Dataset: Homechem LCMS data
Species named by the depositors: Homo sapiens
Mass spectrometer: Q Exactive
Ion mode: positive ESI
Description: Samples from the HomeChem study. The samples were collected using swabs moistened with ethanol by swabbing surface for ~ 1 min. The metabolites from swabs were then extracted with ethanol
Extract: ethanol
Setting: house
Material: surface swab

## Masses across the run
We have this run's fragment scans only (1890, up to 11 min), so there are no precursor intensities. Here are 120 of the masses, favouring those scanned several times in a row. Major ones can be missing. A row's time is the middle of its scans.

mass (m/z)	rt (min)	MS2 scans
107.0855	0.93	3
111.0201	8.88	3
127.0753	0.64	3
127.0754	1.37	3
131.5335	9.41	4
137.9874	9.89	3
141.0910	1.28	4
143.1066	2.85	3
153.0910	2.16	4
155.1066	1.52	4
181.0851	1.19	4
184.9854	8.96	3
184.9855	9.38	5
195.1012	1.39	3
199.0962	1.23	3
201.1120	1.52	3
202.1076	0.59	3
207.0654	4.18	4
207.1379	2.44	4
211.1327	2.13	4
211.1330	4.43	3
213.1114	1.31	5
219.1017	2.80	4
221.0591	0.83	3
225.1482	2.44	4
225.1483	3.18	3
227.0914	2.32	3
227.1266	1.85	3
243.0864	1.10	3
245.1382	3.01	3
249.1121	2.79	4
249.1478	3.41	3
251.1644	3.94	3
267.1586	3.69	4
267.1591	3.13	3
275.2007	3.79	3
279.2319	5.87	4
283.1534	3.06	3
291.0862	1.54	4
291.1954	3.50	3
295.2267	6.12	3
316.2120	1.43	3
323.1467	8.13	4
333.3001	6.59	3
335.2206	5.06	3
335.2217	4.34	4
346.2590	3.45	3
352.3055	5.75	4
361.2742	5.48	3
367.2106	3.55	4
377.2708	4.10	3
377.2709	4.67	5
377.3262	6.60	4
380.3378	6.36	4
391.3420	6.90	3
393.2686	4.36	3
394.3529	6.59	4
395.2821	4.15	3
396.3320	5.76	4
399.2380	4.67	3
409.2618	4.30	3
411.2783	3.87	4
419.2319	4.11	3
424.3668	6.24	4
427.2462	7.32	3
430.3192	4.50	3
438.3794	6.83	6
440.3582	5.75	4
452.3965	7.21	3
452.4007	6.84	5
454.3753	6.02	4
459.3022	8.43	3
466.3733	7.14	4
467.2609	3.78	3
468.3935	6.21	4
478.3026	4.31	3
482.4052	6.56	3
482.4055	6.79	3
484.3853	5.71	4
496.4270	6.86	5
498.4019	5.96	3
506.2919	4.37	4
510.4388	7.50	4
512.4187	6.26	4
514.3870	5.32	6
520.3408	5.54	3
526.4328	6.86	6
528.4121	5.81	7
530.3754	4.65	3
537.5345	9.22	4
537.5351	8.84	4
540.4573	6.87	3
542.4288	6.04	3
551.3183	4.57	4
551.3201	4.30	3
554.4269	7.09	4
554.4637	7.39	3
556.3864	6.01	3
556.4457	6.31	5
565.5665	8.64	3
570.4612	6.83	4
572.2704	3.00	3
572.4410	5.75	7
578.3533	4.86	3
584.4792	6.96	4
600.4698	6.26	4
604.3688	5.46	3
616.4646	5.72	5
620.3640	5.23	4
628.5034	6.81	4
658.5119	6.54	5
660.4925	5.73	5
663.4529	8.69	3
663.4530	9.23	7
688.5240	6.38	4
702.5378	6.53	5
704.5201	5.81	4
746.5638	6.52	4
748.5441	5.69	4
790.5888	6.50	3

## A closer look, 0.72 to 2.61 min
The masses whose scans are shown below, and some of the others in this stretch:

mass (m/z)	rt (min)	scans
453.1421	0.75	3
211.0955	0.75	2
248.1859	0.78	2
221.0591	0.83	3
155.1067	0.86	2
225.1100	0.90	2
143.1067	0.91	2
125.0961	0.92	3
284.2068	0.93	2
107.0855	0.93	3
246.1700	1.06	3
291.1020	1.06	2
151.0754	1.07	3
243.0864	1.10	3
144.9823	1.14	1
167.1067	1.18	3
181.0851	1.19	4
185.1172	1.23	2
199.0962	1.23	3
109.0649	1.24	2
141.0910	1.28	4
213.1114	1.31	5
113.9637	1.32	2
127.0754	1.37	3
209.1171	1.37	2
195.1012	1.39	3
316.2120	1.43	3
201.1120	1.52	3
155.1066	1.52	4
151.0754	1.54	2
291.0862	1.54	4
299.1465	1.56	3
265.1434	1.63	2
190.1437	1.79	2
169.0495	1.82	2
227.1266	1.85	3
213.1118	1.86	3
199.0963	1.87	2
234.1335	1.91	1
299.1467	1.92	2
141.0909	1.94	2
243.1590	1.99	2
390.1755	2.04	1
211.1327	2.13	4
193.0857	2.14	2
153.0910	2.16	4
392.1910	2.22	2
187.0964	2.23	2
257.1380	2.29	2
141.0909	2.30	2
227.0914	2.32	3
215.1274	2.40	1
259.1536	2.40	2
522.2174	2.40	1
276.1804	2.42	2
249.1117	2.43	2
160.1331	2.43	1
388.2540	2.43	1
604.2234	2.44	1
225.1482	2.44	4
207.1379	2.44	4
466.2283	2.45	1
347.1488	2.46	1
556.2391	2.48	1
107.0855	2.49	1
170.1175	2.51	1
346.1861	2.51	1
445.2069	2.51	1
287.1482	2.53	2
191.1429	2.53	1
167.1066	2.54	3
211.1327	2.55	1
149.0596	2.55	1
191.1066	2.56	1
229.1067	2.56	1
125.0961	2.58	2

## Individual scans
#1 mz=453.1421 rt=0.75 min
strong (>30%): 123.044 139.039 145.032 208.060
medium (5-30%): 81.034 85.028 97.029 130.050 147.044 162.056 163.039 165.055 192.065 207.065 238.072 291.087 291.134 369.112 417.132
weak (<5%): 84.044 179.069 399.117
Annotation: Fragments with one fitting formula: 139.039 C7H7O3+, 130.050 C5H8NO3+, 123.044 C7H7O2+, 97.029 C5H5O2+, 85.028 C4H5O2+, 81.034 C5H5O+.

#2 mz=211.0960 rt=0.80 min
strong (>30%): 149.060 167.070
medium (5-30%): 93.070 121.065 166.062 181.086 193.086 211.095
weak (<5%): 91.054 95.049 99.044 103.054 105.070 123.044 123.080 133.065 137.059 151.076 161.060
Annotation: Best ion formula, uncertain: C11H15O4+. A better scan would help confirm this. (p = 0.61).
Peak assignments:
211.095: C11H15O4+ precursor
193.086: C11H13O3+ (loss of H2O)
181.086: C10H13O3+ (loss of CH2O)
167.070: C9H11O3+ (loss of C2H4O)
161.060: C10H9O2+
149.060: C9H9O2+ (loss of C2H6O2)
121.065: C8H9O+ (loss of C3H6O3)
103.054: C8H7+ (loss of C3H8O4)
93.070: C7H9+ (loss of C4H6O4)
91.054: C7H7+ (loss of C4H8O4)

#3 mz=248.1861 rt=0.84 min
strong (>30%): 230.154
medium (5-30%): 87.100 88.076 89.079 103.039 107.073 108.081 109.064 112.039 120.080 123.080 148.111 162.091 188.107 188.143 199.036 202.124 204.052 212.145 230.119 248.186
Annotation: Ion formula C12H26NO4+; adduct and structure open. A better scan would help confirm this.

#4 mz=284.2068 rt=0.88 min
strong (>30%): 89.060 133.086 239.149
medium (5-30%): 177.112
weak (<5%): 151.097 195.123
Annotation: Tentatively 3,6,9,12,15-Pentaoxaheptadecan-1-ol, CCOCCOCCOCCOCCOCCO (C12H26O6, [M+NH4]+). (p = 0.55). Likely class: Organooxygen compounds.
Candidates for C12H26O6 [M+NH4]+, with the chance of each:
0.55 3,6,9,12,15-Pentaoxaheptadecan-1-ol, CCOCCOCCOCCOCCOCCO
0.45 none of these
Peak assignments:
239.149: C10H23O6+ (loss of C2H7N)
151.097: C6H15O4+ (loss of C6H15NO2)
133.086: C6H13O3+
89.060: C4H9O2+

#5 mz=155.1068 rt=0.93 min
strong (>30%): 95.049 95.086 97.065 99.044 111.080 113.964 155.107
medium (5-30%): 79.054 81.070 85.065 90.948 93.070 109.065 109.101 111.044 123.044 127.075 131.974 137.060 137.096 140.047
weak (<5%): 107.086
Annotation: C9H15O2+; most likely C9H14O2 as [M+H]+. No structure assigned. (p = 0.85).
Peak assignments:
155.107: C9H15O2+ precursor
137.096: C9H13O+ (loss of H2O)
127.075: C7H11O2+ (loss of C2H4)
111.080: C7H11O+ (loss of C2H4O)
111.044: C6H7O2+ (loss of C3H8)
109.101: C8H13+ (loss of CH2O2)
109.065: C7H9O+ (loss of C2H6O)
107.086: C8H11+ (loss of CH4O2)
99.044: C5H7O2+ (loss of C4H8)
97.065: C6H9O+ (loss of C3H6O)
95.086: C7H11+ (loss of C2H4O2)
95.049: C6H7O+ (loss of C3H8O)
93.070: C7H9+ (loss of C2H6O2)
85.065: C5H9O+ (loss of C4H6O)
81.070: C6H9+ (loss of C3H6O2)
79.054: C6H7+ (loss of C3H8O2)

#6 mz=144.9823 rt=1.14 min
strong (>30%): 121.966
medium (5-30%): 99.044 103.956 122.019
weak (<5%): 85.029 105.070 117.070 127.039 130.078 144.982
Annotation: Reads as inorganic or metal-containing ion. (p = 0.80)

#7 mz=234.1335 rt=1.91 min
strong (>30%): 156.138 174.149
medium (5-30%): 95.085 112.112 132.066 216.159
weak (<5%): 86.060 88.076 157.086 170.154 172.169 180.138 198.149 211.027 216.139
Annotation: Ion formula C10H20NO5+; adduct and structure open. Another ion of the same compound would help confirm this. (p = 0.90).
Peak assignments:
156.138: C9H18NO+ (loss of CH2O4)
132.066: C5H10NO3+ (loss of C5H10O2)
112.112: C7H14N+ (loss of C3H6O5)
95.085: C7H11+ (loss of C3H9NO5)

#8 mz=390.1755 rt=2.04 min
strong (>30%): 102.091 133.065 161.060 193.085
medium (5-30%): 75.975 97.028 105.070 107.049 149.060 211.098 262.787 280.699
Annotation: Ion formula C17H28NO9+; adduct and structure open. (p = 1.00). Likely class: Organooxygen compounds.
Peak assignments:
193.085: C11H13O3+ (loss of C6H15NO6)
161.060: C10H9O2+
149.060: C9H9O2+
133.065: C9H9O+
107.049: C7H7O+
105.070: C8H9+
97.028: C5H5O2+

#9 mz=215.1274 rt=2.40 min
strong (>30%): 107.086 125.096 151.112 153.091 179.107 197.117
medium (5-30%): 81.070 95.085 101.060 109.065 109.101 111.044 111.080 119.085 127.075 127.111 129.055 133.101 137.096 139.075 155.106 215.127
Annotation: Ion formula C11H19O4+; adduct and structure open. (p = 1.00).
Peak assignments:
215.127: C11H19O4+ precursor
197.117: C11H17O3+ (loss of H2O)
179.107: C11H15O2+ (loss of 2 H2O)
155.106: C9H15O2+ (loss of C2H4O2)
153.091: C9H13O2+ (loss of C2H6O2)
151.112: C10H15O+ (loss of CH2O2 + H2O)
139.075: C8H11O2+ (loss of C3H8O2)
137.096: C9H13O+ (loss of C2H6O3)
133.101: C10H13+
129.055: C6H9O3+ (loss of C5H10O)
127.111: C8H15O+ (loss of C3H4O3)
127.075: C7H11O2+ (loss of C4H8O2)
125.096: C8H13O+ (loss of C3H6O3)
119.085: C9H11+
111.080: C7H11O+ (loss of C4H8O3)
111.044: C6H7O2+ (loss of C5H12O2)
109.101: C8H13+ (loss of C3H6O4)
109.065: C7H9O+ (loss of C4H10O3)
107.086: C8H11+ (loss of C3H8O4)
101.060: C5H9O2+ (loss of C6H10O2)
95.085: C7H11+ (loss of C4H8O4)
81.070: C6H9+ (loss of C5H10O4)

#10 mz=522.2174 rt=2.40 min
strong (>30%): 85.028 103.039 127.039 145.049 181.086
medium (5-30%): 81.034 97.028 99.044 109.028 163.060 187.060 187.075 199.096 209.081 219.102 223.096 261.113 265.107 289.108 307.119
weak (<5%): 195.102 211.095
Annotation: C22H36NO13+; most likely C22H32O13 as [M+NH4]+. No structure assigned. (p = 0.99).
Peak assignments:
265.107: C14H17O5+
261.113: C15H17O4+
223.096: C12H15O4+
209.081: C11H13O4+
199.096: C10H15O4+
187.075: C12H11O2+
187.060: C8H11O5+
181.086: C10H13O3+
163.060: C6H11O5+
145.049: C6H9O4+
127.039: C6H7O3+
109.028: C6H5O2+
103.039: C4H7O3+
99.044: C5H7O2+
97.028: C5H5O2+
85.028: C4H5O2+
81.034: C5H5O+

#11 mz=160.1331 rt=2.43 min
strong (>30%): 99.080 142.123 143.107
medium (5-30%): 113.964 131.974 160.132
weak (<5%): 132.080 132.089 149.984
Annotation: Ion formula C8H18NO2+; adduct and structure open. (p = 1.00).
Peak assignments:
160.132: C8H18NO2+ precursor
143.107: C8H15O2+ (loss of NH3)
142.123: C8H16NO+ (loss of H2O)
99.080: C6H11O+ (loss of C2H7NO)

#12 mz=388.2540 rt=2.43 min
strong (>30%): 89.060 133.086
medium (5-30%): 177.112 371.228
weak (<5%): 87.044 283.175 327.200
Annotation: C16H34O9, seen as [M+NH4]+; assigned to Octaethylene glycol, OCCOCCOCCOCCOCCOCCOCCOCCO. (p = 0.91). Likely class: Organooxygen compounds.
Candidates for C16H34O9 [M+NH4]+, with the chance of each:
0.91 Octaethylene glycol, OCCOCCOCCOCCOCCOCCOCCOCCO
0.09 none of these
Peak assignments:
371.228: C16H35O9+ (loss of NH3)
177.112: C8H17O4+ from *CCOCCOCCOCCO
133.086: C6H13O3+ from *CCOCCOCCO
89.060: C4H9O2+ from *CCOCCO
87.044: C4H7O2+

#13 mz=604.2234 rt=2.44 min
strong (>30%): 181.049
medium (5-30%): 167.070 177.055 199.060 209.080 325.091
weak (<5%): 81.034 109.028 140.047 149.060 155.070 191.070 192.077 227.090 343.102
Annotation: C26H38NO15+; most likely C26H34O15 as [M+NH4]+. No structure assigned. (p = 0.99). Likely class: Tannins.
Candidates for C26H34O15 [M+NH4]+, with the chance of each:
0.45 COc1cc(C(=O)OCC2OC(OC(CO)C(O)c3cc(OC)c(O)c(OC)c3)C(O)C(O)C2O)cc(OC)c1O
0.10 COc1cc(C(=O)OCC2OC(Oc3c(OC)cc(C(O)C(O)CO)cc3OC)C(O)C(O)C2O)cc(OC)c1O (in silico)
0.45 none of these
Peak assignments:
325.091: C15H17O8+
209.080: C11H13O4+
199.060: C9H11O5+
181.049: C9H9O4+
177.055: C10H9O3+
167.070: C9H11O3+
155.070: C8H11O3+
149.060: C9H9O2+

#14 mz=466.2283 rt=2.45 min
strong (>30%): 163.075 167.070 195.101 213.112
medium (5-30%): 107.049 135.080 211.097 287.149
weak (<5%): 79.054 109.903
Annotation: C20H36NO11+; most likely C20H32O11 as [M+NH4]+. No structure assigned. (p = 0.99).
Candidates for C20H32O11 [M+NH4]+, with the chance of each:
0.14 COc1cc(CCCO)cc(OC)c1OC(CO)COC1OC(CO)C(O)C(O)C1O (in silico)
0.06 COc1cc(OC(CO)COC2OC(CO)C(O)C(O)C2O)c(OC)cc1CCCO
0.80 none of these
Peak assignments:
287.149: C14H23O6+ (loss of C6H13NO5)
213.112: C11H17O4+
211.097: C11H15O4+
195.101: C11H15O3+
167.070: C9H11O3+
163.075: C10H11O2+
107.049: C7H7O+

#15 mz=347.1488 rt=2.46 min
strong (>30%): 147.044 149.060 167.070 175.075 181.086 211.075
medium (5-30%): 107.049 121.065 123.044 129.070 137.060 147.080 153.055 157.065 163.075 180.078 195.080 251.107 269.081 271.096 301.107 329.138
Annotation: Ion formula C19H23O6+; adduct and structure open. (p = 1.00).
Peak assignments:
329.138: C19H21O5+ (loss of H2O)
301.107: C17H17O5+ (loss of C2H6O)
271.096: C16H15O4+ (loss of C3H8O2)
269.081: C16H13O4+
251.107: C17H15O2+
211.075: C14H11O2+ (loss of C5H12O4)
195.080: C14H11O+ (loss of C5H12O5)
181.086: C10H13O3+ (loss of C9H10O3)
180.078: C10H12O3+•
175.075: C11H11O2+ (loss of C8H12O4)
167.070: C9H11O3+ (loss of C10H12O3)
163.075: C10H11O2+ (loss of C9H12O4)
157.065: C11H9O+ (loss of C8H14O5)
153.055: C8H9O3+ (loss of C11H14O3)
149.060: C9H9O2+ (loss of C10H14O4)
147.080: C10H11O+
147.044: C9H7O2+
137.060: C8H9O2+
129.070: C10H9+
123.044: C7H7O2+
121.065: C8H9O+
107.049: C7H7O+

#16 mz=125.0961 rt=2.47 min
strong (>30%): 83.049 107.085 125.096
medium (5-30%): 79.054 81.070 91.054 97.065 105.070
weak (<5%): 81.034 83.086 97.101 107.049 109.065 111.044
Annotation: Ion formula C8H13O+; adduct and structure open. (p = 1.00). Likely class: Organooxygen compounds.
Peak assignments:
125.096: C8H13O+ precursor
109.065: C7H9O+ (loss of CH4)
107.085: C8H11+ (loss of H2O)
97.065: C6H9O+ (loss of C2H4)
91.054: C7H7+
83.086: C6H11+ (loss of C2H2O)
83.049: C5H7O+ (loss of C3H6)
81.070: C6H9+ (loss of C2H4O)
79.054: C6H7+ (loss of C2H6O)

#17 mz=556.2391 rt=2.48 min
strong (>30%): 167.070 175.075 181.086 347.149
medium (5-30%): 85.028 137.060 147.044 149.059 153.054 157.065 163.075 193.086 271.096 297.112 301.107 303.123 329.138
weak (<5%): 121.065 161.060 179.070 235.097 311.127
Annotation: C26H38NO12+; most likely C26H34O12 as [M+NH4]+. No structure assigned. (p = 0.97). Likely class: 2-arylbenzofuran flavonoids.
Peak assignments:
347.149: C19H23O6+
329.138: C19H21O5+
303.123: C17H19O5+
301.107: C17H17O5+
297.112: C18H17O4+
271.096: C16H15O4+
235.097: C13H15O4+
193.086: C11H13O3+
181.086: C10H13O3+
179.070: C10H11O3+
175.075: C11H11O2+
167.070: C9H11O3+
163.075: C10H11O2+
161.060: C10H9O2+
157.065: C11H9O+
153.054: C8H9O3+
149.059: C9H9O2+
147.044: C9H7O2+
137.060: C8H9O2+
85.028: C4H5O2+

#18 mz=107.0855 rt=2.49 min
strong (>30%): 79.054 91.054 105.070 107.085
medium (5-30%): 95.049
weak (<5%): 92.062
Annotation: Ion formula C8H11+; adduct and structure open. (p = 1.00).
Peak assignments:
107.085: C8H11+ precursor
91.054: C7H7+ (loss of CH4)
79.054: C6H7+ (loss of C2H4)

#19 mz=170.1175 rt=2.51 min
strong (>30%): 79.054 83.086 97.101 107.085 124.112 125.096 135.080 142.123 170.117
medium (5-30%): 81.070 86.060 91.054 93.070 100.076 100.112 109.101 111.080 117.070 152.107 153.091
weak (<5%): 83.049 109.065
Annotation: Ion formula C9H16NO2+; adduct and structure open. (p = 1.00).
Candidates for C9H17NO3 [M+H-H2O]+, with the chance of each:
0.10 9-amino-9-oxononanoic acid, NC(=O)CCCCCCCC(=O)O
0.90 none of these
Peak assignments:
170.117: C9H16NO2+ precursor
153.091: C9H13O2+ (loss of NH3)
152.107: C9H14NO+ (loss of H2O)
142.123: C8H16NO+ (loss of CO)
125.096: C8H13O+ (loss of CH3NO)
124.112: C8H14N+ (loss of CH2O2)
117.070: C9H9+ (loss of 2 H2O + NH3)
111.080: C7H11O+ (loss of C2H5NO)
109.101: C8H13+ (loss of CH3NO2)
107.085: C8H11+ (loss of CH5NO2)
100.112: C6H14N+ (loss of C3H2O2)
100.076: C5H10NO+ (loss of C4H6O)
97.101: C7H13+ (loss of C2H3NO2)
93.070: C7H9+ (loss of C2H7NO2)
91.054: C7H7+
86.060: C4H8NO+ (loss of C5H8O)
83.086: C6H11+ (loss of C3H5NO2)
83.049: C5H7O+ (loss of C4H9NO)
81.070: C6H9+ (loss of C3H7NO2)
79.054: C6H7+ (loss of C3H9NO2)

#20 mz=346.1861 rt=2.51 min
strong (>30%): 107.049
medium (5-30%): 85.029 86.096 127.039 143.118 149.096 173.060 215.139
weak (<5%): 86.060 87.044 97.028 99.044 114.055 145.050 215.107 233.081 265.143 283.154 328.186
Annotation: Ion formula C16H28NO7+; adduct and structure open. (p = 1.00).
Peak assignments:
265.143: C15H21O4+
173.060: C11H9O2+
149.096: C10H13O+ (loss of C6H15NO6)
145.050: C6H9O4+
127.039: C6H7O3+
107.049: C7H7O+
97.028: C5H5O2+
85.029: C4H5O2+

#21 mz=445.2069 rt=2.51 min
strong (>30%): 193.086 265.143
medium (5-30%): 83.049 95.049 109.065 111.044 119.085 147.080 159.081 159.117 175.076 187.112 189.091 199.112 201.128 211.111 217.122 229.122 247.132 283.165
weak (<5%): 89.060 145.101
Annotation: Level 3: C21H32O10 | [M+H]+ | CC(C=CC1(O)C2(C)COC1(C)CC(OC1OC(CO)C(O)C(O)C1O)C2)=CC(=O)O or isomer. Belongs to Lipids and lipid-like molecules / Prenol lipids.
Peak assignments:
265.143: C15H21O4+ (loss of C6H12O6)
247.132: C15H19O3+ (loss of C6H14O7)
229.122: C15H17O2+
217.122: C14H17O2+
211.111: C15H15O+
201.128: C14H17O+
199.112: C14H15O+
193.086: C11H13O3+
189.091: C12H13O2+
187.112: C13H15O+
175.076: C11H11O2+
159.117: C12H15+
159.081: C11H11O+
147.080: C10H11O+
145.101: C11H13+
119.085: C9H11+
111.044: C6H7O2+
109.065: C7H9O+
95.049: C6H7O+

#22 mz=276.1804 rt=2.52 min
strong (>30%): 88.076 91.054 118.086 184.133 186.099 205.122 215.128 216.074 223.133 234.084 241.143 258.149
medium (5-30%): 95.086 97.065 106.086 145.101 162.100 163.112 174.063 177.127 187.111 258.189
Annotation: Ion formula C13H26NO5+; adduct and structure open. (p = 0.98).
Peak assignments:
241.143: C13H21O4+ (loss of H2O + NH3)
223.133: C13H19O3+ (loss of 2 H2O + NH3)
215.128: C11H19O4+ (loss of C2H7NO)
205.122: C13H17O2+
187.111: C13H15O+
184.133: C10H18NO2+ (loss of C3H8O3)
177.127: C12H17O+
163.112: C11H15O+
145.101: C11H13+
97.065: C6H9O+ (loss of C7H17NO4)
95.086: C7H11+ (loss of C6H15NO5)
91.054: C7H7+

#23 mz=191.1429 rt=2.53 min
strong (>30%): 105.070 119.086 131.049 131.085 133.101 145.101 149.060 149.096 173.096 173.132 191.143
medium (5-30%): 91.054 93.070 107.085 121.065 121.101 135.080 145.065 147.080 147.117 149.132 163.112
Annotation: Ion formula C13H19O+; adduct and structure open. (p = 1.00).
Peak assignments:
191.143: C13H19O+ precursor
173.132: C13H17+ (loss of H2O)
163.112: C11H15O+ (loss of C2H4)
149.132: C11H17+ (loss of C2H2O)
149.096: C10H13O+ (loss of C3H6)
147.117: C11H15+ (loss of C2H4O)
147.080: C10H11O+ (loss of C3H8)
145.101: C11H13+ (loss of C2H6O)
133.101: C10H13+ (loss of C3H6O)
131.085: C10H11+ (loss of C3H8O)
121.101: C9H13+ (loss of C4H6O)
121.065: C8H9O+ (loss of C5H10)
119.086: C9H11+ (loss of C4H8O)
107.085: C8H11+ (loss of C5H8O)
105.070: C8H9+ (loss of C5H10O)
93.070: C7H9+ (loss of C6H10O)
91.054: C7H7+ (loss of C6H12O)

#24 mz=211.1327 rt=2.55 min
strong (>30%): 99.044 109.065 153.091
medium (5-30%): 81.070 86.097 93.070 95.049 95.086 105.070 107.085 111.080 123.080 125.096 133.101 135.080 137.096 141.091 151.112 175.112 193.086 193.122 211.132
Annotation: Ion formula C12H19O3+; adduct and structure open. (p = 1.00).
Peak assignments:
211.132: C12H19O3+ precursor
193.122: C12H17O2+ (loss of H2O)
175.112: C12H15O+ (loss of 2 H2O)
153.091: C9H13O2+ (loss of C3H6O)
151.112: C10H15O+ (loss of C2H4O2)
141.091: C8H13O2+ (loss of C4H6O)
137.096: C9H13O+ (loss of C3H6O2)
133.101: C10H13+ (loss of C2H6O3)
125.096: C8H13O+ (loss of C4H6O2)
111.080: C7H11O+ (loss of C5H8O2)
109.065: C7H9O+ (loss of C5H10O2)
107.085: C8H11+ (loss of C4H8O3)
105.070: C8H9+ (loss of C4H10O3)
99.044: C5H7O2+ (loss of C7H12O)
95.086: C7H11+ (loss of C5H8O3)
95.049: C6H7O+ (loss of C6H12O2)
93.070: C7H9+ (loss of C5H10O3)
81.070: C6H9+ (loss of C6H10O3)

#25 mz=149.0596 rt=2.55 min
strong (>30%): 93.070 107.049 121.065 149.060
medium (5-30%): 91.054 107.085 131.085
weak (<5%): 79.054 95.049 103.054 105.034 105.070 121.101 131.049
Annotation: Ion formula C9H9O2+; adduct and structure open. (p = 1.00).
Peak assignments:
149.060: C9H9O2+ precursor
121.065: C8H9O+ (loss of CO)
107.049: C7H7O+ (loss of C2H2O)
105.034: C7H5O+ (loss of C2H4O)
103.054: C8H7+ (loss of CH2O2)
95.049: C6H7O+ (loss of C3H2O)
93.070: C7H9+ (loss of C2O2)
91.054: C7H7+ (loss of C2H2O2)
79.054: C6H7+ (loss of C3H2O2)

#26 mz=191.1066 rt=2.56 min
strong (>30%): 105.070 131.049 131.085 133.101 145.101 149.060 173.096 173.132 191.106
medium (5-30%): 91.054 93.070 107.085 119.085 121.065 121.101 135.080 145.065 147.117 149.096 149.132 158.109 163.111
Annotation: Ion formula C12H15O2+; adduct and structure open. (p = 1.00).
Peak assignments:
191.106: C12H15O2+ precursor
173.096: C12H13O+ (loss of H2O)
163.111: C11H15O+ (loss of CO)
149.096: C10H13O+ (loss of C2H2O)
149.060: C9H9O2+ (loss of C3H6)
147.117: C11H15+ (loss of CO2)
145.101: C11H13+ (loss of CH2O2)
145.065: C10H9O+ (loss of C2H6O)
133.101: C10H13+ (loss of C2H2O2)
131.085: C10H11+ (loss of C2H4O2)
131.049: C9H7O+ (loss of C3H8O)
121.101: C9H13+ (loss of C3H2O2)
121.065: C8H9O+ (loss of C4H6O)
119.085: C9H11+ (loss of C3H4O2)
107.085: C8H11+ (loss of C4H4O2)
105.070: C8H9+ (loss of C4H6O2)
93.070: C7H9+ (loss of C5H6O2)
91.054: C7H7+ (loss of C5H8O2)

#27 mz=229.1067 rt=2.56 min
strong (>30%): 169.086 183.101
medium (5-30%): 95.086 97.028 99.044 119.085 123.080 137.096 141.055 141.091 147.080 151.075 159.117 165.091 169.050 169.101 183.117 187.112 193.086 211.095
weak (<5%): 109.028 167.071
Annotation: C11H17O5+; most likely C11H16O5 as [M+H]+. No structure assigned. (p = 0.90).
Peak assignments:
193.086: C11H13O3+ (loss of 2 H2O)
183.101: C10H15O3+ (loss of CH2O2)
169.086: C9H13O3+ (loss of C2H4O2)
169.050: C8H9O4+ (loss of C3H8O)
167.071: C9H11O3+ (loss of C2H6O2)
165.091: C10H13O2+ (loss of CH2O2 + H2O)
151.075: C9H11O2+ (loss of C2H6O3)
147.080: C10H11O+
141.091: C8H13O2+ (loss of C3H4O3)
141.055: C7H9O3+ (loss of C4H8O2)
137.096: C9H13O+ (loss of C2H4O4)
119.085: C9H11+ (loss of C2H6O5)
109.028: C6H5O2+ (loss of C5H12O3)
99.044: C5H7O2+ (loss of C6H10O3)
97.028: C5H5O2+ (loss of C6H12O3)
95.086: C7H11+ (loss of C4H6O5)

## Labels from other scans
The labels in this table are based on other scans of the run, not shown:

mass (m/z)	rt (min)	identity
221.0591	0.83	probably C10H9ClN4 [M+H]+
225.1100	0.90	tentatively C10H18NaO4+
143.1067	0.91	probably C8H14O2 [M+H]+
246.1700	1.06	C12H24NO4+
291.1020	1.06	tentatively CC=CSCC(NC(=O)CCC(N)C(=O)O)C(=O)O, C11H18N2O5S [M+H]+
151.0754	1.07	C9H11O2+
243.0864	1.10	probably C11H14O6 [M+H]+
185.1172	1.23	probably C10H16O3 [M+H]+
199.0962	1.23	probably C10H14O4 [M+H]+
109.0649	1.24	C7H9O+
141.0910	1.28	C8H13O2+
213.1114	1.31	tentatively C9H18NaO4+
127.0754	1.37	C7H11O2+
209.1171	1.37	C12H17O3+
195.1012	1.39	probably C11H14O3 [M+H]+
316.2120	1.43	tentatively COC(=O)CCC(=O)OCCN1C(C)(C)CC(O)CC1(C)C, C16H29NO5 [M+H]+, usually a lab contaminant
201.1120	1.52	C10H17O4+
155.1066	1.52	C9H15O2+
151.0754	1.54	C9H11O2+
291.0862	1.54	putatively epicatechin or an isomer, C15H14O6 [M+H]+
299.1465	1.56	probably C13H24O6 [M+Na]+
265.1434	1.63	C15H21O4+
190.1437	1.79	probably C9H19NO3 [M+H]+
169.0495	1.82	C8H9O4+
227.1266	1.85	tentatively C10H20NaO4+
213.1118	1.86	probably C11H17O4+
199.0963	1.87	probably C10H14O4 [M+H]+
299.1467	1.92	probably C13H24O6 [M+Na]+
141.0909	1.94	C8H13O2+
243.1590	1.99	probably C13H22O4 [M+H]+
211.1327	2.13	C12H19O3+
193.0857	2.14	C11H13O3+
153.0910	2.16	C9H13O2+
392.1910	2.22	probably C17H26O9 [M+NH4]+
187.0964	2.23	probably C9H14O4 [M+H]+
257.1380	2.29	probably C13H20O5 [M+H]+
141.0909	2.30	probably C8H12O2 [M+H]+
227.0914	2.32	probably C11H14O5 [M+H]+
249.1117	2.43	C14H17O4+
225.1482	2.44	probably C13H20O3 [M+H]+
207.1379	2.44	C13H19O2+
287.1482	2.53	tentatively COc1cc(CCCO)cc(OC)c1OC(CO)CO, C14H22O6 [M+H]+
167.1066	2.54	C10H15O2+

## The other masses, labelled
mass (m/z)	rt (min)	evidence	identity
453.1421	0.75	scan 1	unlabelled
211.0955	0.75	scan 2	tentatively C11H15O4+
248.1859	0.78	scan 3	probably C12H26NO4+
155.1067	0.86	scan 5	probably C9H14O2 [M+H]+
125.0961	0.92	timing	probably [M+H-H2O]+ of the molecule that gives 143.1067 (C8H14O2)
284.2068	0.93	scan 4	tentatively 3,6,9,12,15-Pentaoxaheptadecan-1-ol, C12H26O6 [M+NH4]+, usually a lab contaminant
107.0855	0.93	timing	probably [M+H-2H2O]+ of the molecule that gives 143.1067 (C8H14O2)
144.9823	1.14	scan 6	probably an inorganic or metal-containing ion
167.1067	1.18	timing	probably [M+H-H2O]+ of the molecule that gives 185.1172 (C10H16O3)
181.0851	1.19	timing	probably [M+H-H2O]+ of the molecule that gives 199.0962 (C10H14O4)
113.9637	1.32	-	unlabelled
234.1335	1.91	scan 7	probably C10H20NO5+
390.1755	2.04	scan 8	C17H28NO9+
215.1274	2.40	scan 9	C11H19O4+
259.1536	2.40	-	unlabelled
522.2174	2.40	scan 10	probably C22H32O13 [M+NH4]+
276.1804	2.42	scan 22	C13H26NO5+
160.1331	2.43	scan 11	C8H18NO2+
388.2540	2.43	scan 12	Octaethylene glycol, C16H34O9 [M+NH4]+, usually a lab contaminant
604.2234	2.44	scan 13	probably C26H34O15 [M+NH4]+
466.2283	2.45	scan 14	probably C20H32O11 [M+NH4]+
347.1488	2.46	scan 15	C19H23O6+
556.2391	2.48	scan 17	probably C26H34O12 [M+NH4]+
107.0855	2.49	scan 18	C8H11+
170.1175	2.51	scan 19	C9H16NO2+
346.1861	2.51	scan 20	C16H28NO7+
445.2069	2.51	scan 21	tentatively CC(C=CC1(O)C2(C)COC1(C)CC(OC1OC(CO)C(O)C(O)C1O)C2)=CC(=O)O or an isomer, C21H32O10 [M+H]+
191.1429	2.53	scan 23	C13H19O+
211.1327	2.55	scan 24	C12H19O3+
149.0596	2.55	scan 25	C9H9O2+
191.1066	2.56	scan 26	C12H15O2+
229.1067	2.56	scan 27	probably C11H16O5 [M+H]+
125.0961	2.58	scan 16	C8H13O+

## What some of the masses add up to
- At 0.91 min, 3 masses probably come from one molecule, C8H14O2: 143.1067 [M+H]+, 125.0961 [M+H-H2O]+ and 107.0855 [M+H-2H2O]+.
- At 1.23 min, 2 masses probably come from one molecule, C10H16O3: 185.1172 [M+H]+ and 167.1067 [M+H-H2O]+.
- At 1.23 min, 2 masses probably come from one molecule, C10H14O4: 199.0962 [M+H]+ and 181.0851 [M+H-H2O]+.